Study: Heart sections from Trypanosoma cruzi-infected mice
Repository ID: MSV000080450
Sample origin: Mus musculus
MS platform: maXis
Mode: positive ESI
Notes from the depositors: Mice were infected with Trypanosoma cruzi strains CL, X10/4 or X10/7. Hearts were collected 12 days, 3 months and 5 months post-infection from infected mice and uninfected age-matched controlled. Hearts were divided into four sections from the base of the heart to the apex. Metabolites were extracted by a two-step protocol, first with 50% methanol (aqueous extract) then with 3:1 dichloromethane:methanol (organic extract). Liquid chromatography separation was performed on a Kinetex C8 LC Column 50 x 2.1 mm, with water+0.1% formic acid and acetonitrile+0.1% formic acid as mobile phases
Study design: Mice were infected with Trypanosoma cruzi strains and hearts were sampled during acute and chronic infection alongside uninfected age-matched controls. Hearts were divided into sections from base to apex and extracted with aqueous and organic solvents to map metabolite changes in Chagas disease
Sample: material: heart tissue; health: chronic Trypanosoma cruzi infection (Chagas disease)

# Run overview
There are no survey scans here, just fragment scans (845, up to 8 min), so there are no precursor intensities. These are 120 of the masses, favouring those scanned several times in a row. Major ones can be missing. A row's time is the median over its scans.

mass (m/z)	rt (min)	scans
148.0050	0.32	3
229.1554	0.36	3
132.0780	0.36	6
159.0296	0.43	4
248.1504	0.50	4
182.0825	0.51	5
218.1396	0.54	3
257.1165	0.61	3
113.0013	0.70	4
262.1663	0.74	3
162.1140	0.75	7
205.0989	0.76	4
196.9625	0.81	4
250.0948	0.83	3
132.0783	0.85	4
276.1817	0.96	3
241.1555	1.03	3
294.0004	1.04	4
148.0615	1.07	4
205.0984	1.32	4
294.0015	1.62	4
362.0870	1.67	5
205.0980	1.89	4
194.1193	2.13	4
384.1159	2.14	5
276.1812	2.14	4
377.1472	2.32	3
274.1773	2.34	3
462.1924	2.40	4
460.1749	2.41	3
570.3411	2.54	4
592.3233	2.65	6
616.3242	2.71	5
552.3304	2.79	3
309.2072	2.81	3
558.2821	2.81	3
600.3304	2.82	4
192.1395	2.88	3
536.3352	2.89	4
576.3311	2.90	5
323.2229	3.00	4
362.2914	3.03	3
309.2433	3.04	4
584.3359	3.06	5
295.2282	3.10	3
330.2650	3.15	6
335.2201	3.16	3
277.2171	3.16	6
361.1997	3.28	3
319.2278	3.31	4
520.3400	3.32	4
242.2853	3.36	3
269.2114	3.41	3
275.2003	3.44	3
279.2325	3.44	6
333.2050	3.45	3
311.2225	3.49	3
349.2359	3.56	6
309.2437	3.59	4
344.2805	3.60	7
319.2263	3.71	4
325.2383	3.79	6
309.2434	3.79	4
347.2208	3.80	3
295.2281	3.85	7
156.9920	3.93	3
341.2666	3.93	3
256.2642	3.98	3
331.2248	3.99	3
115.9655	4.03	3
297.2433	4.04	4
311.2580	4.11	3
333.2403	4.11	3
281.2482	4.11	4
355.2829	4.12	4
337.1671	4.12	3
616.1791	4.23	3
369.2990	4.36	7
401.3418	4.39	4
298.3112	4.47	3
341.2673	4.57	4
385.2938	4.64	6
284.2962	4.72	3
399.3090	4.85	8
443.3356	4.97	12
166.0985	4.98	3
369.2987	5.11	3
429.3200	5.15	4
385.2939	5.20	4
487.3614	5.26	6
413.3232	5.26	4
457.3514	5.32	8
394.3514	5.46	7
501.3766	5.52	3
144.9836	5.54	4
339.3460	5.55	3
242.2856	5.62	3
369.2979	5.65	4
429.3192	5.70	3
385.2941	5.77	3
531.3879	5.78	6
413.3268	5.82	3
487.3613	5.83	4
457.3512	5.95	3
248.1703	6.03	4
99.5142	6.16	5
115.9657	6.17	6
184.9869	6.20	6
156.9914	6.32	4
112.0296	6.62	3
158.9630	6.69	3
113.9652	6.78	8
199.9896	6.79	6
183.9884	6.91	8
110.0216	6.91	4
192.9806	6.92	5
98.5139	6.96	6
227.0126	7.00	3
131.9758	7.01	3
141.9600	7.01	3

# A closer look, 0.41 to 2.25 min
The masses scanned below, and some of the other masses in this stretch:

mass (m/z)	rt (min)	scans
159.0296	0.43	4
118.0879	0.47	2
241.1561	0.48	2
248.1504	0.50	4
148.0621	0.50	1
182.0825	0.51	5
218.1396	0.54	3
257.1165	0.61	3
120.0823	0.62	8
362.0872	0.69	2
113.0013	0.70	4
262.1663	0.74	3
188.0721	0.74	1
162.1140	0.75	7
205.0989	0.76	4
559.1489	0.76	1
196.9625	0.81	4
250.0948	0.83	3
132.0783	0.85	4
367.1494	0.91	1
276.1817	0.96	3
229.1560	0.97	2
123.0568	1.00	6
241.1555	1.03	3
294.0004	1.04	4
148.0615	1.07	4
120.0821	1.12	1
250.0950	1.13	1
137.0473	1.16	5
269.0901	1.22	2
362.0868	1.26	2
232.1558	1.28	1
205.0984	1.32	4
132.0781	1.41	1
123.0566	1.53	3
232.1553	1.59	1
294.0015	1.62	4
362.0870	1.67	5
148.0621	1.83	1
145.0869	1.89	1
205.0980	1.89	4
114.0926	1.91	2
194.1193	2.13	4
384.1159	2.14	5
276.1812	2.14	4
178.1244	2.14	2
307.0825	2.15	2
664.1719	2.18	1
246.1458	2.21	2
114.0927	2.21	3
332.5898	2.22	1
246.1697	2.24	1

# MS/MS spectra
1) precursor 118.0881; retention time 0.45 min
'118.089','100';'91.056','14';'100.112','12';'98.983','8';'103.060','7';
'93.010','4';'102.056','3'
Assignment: Tentative composition C5H12NO2+. A better scan would help confirm this.

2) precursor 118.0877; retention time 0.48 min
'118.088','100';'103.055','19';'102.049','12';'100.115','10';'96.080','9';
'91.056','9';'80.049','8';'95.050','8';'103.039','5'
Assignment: The ion is C5H12NO2+. A better scan would help confirm this.

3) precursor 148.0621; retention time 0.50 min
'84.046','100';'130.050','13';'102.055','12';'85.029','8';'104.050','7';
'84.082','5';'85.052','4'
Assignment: Best structure, with high confidence: glutamic acid, NC(CCC(=O)O)C(=O)O (C5H9NO4, [M+H]+). Confidence 0.92. Likely class: Carboxylic acids and derivatives.
Chance of each structure for C5H9NO4 [M+H]+:
glutamic acid, NC(CCC(=O)O)C(=O)O (92%)
other (8%)

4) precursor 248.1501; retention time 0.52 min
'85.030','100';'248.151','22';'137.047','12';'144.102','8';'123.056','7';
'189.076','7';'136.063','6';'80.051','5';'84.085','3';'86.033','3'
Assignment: Tentative composition C11H22NO5+. Confidence 0.89.

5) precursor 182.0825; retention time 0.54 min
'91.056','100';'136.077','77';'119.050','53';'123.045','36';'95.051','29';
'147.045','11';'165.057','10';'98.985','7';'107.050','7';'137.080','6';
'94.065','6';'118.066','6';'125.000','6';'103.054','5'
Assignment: Neutral losses: H2O + NH3 to 147.045, CH2O2 to 136.077. Assigned product ions: 136.077 C8H10NO+, 119.050 C8H7O+, 91.056 C7H7+. Likely Tyrosine, NC(Cc1ccc(O)cc1)C(=O)O (C9H11NO3, [M+H]+). Confidence 0.88. Likely class: Carboxylic acids and derivatives.
Chance of each structure for C9H11NO3 [M+H]+:
Tyrosine, NC(Cc1ccc(O)cc1)C(=O)O (88%)
other (12%)

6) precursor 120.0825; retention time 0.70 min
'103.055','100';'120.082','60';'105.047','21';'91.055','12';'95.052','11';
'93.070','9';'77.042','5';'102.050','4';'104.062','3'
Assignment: Neutral losses: NH3 to 103.055. Tentative composition C8H10N+. A better scan would help confirm this. Confidence 0.72.

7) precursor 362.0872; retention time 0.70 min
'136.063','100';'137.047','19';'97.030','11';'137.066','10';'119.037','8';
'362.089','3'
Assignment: C11H17N5O7P+; most likely C11H16N5O7P as [M+H]+. No structure assigned. Confidence 0.85.

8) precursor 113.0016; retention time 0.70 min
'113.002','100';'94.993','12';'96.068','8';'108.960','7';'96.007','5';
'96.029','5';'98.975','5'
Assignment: Tentative composition CH6O4P+. A better scan would help confirm this.

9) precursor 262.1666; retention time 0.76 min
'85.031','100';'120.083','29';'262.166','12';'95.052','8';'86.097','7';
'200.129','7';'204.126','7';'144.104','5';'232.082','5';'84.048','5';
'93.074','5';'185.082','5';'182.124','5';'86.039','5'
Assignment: Tentative composition C12H24NO5+. A better scan would help confirm this. Confidence 0.70.

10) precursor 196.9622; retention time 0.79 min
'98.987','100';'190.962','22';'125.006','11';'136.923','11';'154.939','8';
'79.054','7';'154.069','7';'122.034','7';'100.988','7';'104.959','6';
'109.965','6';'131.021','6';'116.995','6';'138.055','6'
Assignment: Likely inorganic or metal-containing ion. Confidence 0.80.

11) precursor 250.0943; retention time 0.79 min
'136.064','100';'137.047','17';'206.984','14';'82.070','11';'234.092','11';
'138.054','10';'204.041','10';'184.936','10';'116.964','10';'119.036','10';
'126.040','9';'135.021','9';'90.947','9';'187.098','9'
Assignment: C10H12N5O3+; most likely C10H11N5O3 as [M+H]+. No structure assigned. A better scan would help confirm this. Confidence 0.83.

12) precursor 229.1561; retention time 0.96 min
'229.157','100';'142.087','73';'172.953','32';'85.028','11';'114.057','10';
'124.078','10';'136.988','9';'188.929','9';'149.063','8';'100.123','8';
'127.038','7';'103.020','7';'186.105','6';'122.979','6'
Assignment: [M]+ of C11H21N2O3; best candidate, uncertain: Tmap, CC(C(=O)N1CCCC1C(=O)[O-])[N+](C)(C)C. A better scan would help confirm this. Confidence 0.63.
Chance of each structure for C11H20N2O3 [M]+:
Tmap, CC(C(=O)N1CCCC1C(=O)[O-])[N+](C)(C)C (63%)
other (37%)

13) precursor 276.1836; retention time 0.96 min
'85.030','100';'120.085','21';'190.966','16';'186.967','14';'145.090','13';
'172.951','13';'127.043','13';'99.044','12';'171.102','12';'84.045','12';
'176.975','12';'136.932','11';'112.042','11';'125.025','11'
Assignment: Tentative composition C13H26NO5+. A better scan would help confirm this. Confidence 0.74.

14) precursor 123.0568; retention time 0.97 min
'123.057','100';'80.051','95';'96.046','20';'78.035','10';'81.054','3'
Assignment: Neutral losses: HCN to 96.046, HNCO to 80.051, CH3NO to 78.035. Likely Nicotinamide, NC(=O)c1cccnc1 (C6H6N2O, [M+H]+). A better scan would help confirm this. Confidence 0.71.
Chance of each structure for C6H6N2O [M+H]+:
Nicotinamide, NC(=O)c1cccnc1 (71%)
other (29%)

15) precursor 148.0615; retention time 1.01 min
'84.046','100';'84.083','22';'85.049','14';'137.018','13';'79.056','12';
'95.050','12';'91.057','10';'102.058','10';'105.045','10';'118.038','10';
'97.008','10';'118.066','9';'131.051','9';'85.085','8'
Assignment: Neutral losses: CH2O2 + H2O to 84.046. C5H10NO4+; most likely C5H9NO4 as [M+H]+. No structure assigned. Confidence 0.83.
Chance of each structure for C5H9NO4 [M+H]+:
glutamic acid, NC(CCC(=O)O)C(=O)O (18%)
3-hydroxypropionyl glycine, O=C(O)CNC(=O)CCO (in silico) (9%)
4-Hydroxyglutamate semialdehyde, NC(CC(O)C=O)C(=O)O (3%)
other (70%)

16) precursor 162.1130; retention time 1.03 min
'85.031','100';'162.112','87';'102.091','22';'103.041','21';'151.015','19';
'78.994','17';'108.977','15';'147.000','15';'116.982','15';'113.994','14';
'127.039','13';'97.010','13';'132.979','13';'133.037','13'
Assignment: Neutral losses: C2H4O2 to 102.091. Fragments: 103.041 C4H7O3+, 102.091 C5H12NO+. The ion is C7H16NO3+. Much of the strong signal is not assigned to this ion.

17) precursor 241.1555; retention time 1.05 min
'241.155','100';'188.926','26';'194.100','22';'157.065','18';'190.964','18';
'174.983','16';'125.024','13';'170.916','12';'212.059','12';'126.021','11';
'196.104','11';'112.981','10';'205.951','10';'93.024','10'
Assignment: Tentative composition C12H21N2O3+. A better scan would help confirm this.

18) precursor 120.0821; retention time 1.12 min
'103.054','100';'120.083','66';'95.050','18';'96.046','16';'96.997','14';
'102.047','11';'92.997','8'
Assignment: Tentative composition C8H10N+. A better scan would help confirm this. Confidence 0.83.

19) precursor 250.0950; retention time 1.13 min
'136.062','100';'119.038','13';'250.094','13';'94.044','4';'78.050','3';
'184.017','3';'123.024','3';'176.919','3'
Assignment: Tentative composition C10H12N5O3+. A better scan would help confirm this. Confidence 0.83.

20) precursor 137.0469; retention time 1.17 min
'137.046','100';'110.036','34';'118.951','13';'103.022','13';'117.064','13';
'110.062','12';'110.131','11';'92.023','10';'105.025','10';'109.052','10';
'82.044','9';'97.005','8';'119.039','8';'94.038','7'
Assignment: Neutral losses: HCN to 110.036, CO to 109.052. C5H5N4O+; most likely C5H4N4O as [M+H]+. No structure assigned.

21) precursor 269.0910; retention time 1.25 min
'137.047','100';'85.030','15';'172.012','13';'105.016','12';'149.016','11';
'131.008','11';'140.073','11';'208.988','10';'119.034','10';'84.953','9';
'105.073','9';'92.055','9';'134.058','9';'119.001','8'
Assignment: Neutral losses: C5H8O4 to 137.047. C10H13N4O5+; most likely C10H12N4O5 as [M+H]+. No structure assigned. A better scan would help confirm this. Confidence 0.80.
Chance of each structure for C10H12N4O5 [M+H]+:
Allopurinol riboside, OCC1OC(n2ncc3c(O)ncnc32)C(O)C1O (25%)
Inosine, O=c1nc[nH]c2c1ncn2C1OC(CO)C(O)C1O (6%)
other (69%)

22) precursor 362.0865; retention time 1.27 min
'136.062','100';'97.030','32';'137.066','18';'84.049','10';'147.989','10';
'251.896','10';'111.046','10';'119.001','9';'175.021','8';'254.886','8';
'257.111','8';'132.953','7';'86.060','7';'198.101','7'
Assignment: Tentative composition C11H17N5O7P+. Confidence 0.58.
Chance of each structure for C11H16N5O7P [M+H]+:
COP(=O)(O)OCC1OC(n2cnc3c(N)ncnc32)C(O)C1O (14%)
2'-O-methyladenosine 5'-monophosphate, COC1C(O)C(COP(=O)(O)O)OC1n1cnc2c(N)ncnc21 (11%)
COC1C(COP(=O)(O)O)OC(n2cnc3c(N)ncnc32)C1O (9%)
Nc1ncnc2c1ncn2C1OC(CCOP(=O)(O)O)C(O)C1O (4%)
other (62%)

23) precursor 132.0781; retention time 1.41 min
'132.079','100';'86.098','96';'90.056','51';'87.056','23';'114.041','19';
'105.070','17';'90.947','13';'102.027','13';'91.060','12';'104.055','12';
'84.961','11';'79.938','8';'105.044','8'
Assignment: Neutral losses: CH3NO to 87.056. The ion is C4H10N3O2+. A better scan would help confirm this.

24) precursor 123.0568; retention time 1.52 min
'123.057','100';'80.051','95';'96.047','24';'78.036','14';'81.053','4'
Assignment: Neutral losses: HCN to 96.047, HNCO to 80.051, CH3NO to 78.036. Likely Nicotinamide, NC(=O)c1cccnc1 (C6H6N2O, [M+H]+). Confidence 0.73. Likely class: Pyridines and derivatives. A better scan would help confirm this.
Chance of each structure for C6H6N2O [M+H]+:
Nicotinamide, NC(=O)c1cccnc1 (73%)
other (27%)

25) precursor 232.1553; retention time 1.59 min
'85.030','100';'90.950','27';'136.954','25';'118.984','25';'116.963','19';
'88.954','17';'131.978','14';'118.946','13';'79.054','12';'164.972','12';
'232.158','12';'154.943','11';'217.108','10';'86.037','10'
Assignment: The ion is C11H22NO4+. A better scan would help confirm this. Much of the strong signal is not assigned to this ion.

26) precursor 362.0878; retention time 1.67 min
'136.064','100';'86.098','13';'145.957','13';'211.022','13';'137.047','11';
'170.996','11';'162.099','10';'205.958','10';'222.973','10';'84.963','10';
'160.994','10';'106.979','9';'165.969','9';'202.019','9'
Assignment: C11H17N5O7P+; most likely C11H16N5O7P as [M+H]+. No structure assigned. A better scan would help confirm this. Confidence 0.75.
Chance of each structure for C11H16N5O7P [M+H]+:
COP(=O)(O)OCC1OC(n2cnc3c(N)ncnc32)C(O)C1O (15%)
2'-O-methyladenosine 5'-monophosphate, COC1C(O)C(COP(=O)(O)O)OC1n1cnc2c(N)ncnc21 (7%)
COC1C(COP(=O)(O)O)OC(n2cnc3c(N)ncnc32)C1O (7%)
COCC1OC(n2cnc3c(N)ncnc32)C(O)C1OP(=O)(O)O (3%)
other (68%)

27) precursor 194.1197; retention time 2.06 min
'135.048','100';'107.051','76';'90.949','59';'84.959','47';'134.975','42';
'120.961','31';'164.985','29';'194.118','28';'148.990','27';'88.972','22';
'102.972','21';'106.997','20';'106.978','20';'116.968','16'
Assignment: Tentative composition C11H16NO2+. A better scan would help confirm this. Much of the strong signal is not assigned to this ion.

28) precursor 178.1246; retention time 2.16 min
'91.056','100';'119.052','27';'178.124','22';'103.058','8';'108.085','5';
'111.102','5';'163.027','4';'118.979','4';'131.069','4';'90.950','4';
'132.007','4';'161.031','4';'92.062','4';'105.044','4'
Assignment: Neutral losses: C3H9N to 119.052. Tentative composition C11H16NO+. A better scan would help confirm this. Confidence 0.84.
Chance of each structure for C11H16NO [M]+:
(2-formylphenyl)methyl-trimethylazanium, C[N+](C)(C)Cc1ccccc1C=O (27%)
(4-formylphenyl)methyl-trimethylazanium, C[N+](C)(C)Cc1ccc(C=O)cc1 (18%)
trimethyl-(2-oxo-1-phenylethyl)azanium, C[N+](C)(C)C(C=O)c1ccccc1 (4%)
trimethyl(phenacyl)azanium, C[N+](C)(C)CC(=O)c1ccccc1 (4%)
other (47%)

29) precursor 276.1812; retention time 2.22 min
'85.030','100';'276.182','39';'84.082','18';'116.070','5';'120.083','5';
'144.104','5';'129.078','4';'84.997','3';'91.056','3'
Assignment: Fragment formulas: 144.104 C7H14NO2+, 120.083 C8H10N+, 116.070 C5H10NO2+, 85.030 C4H5O2+, 84.082 C5H10N+. C13H26NO5+; most likely C13H25NO5 as [M+H]+. No structure assigned. Confidence 0.80.

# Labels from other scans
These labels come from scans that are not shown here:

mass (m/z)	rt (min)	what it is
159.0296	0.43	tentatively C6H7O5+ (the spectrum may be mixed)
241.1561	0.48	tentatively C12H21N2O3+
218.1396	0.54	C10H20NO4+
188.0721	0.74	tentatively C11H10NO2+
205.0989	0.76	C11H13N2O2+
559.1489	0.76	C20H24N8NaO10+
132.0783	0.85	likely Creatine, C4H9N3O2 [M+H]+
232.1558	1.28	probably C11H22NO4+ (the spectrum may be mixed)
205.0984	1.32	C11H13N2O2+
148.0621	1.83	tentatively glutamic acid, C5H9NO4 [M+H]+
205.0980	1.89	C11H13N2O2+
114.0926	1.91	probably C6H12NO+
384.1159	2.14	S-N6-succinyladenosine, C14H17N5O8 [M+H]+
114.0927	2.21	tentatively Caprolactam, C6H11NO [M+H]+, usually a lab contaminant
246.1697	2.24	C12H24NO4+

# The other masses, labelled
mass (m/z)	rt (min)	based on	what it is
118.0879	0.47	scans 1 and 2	tentatively C5H12NO2+
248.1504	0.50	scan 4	tentatively C11H22NO5+
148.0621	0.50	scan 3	glutamic acid, C5H9NO4 [M+H]+
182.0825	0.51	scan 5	likely Tyrosine, C9H11NO3 [M+H]+
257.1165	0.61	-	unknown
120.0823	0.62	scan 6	tentatively C8H10N+
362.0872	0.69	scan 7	probably C11H16N5O7P [M+H]+
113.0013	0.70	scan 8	tentatively CH6O4P+
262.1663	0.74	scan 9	tentatively C12H24NO5+
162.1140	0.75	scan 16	probably C7H16NO3+ (the spectrum may be mixed)
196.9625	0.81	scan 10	probably an inorganic or metal-containing ion
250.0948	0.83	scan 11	probably C10H11N5O3 [M+H]+
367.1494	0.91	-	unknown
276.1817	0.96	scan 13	tentatively C13H26NO5+
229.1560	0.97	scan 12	tentatively Tmap, C11H21N2O3 [M]+
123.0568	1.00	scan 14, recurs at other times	likely Nicotinamide, C6H6N2O [M+H]+ (perhaps background, or a peak's tail)
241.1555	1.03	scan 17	tentatively C12H21N2O3+
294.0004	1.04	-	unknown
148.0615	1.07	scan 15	probably C5H9NO4 [M+H]+
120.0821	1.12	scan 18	tentatively C8H10N+
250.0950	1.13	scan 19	tentatively C10H12N5O3+
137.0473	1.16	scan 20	probably C5H4N4O [M+H]+
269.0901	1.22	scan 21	probably C10H12N4O5 [M+H]+
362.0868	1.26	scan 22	tentatively C11H17N5O7P+
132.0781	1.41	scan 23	probably C4H10N3O2+
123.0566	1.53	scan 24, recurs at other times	likely Nicotinamide, C6H6N2O [M+H]+ (perhaps background, or a peak's tail)
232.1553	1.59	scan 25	probably C11H22NO4+ (the spectrum may be mixed)
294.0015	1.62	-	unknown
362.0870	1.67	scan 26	probably C11H16N5O7P [M+H]+
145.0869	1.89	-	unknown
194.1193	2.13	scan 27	tentatively C11H16NO2+ (the spectrum may be mixed)
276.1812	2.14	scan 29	probably C13H25NO5 [M+H]+
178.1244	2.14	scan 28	tentatively C11H16NO+
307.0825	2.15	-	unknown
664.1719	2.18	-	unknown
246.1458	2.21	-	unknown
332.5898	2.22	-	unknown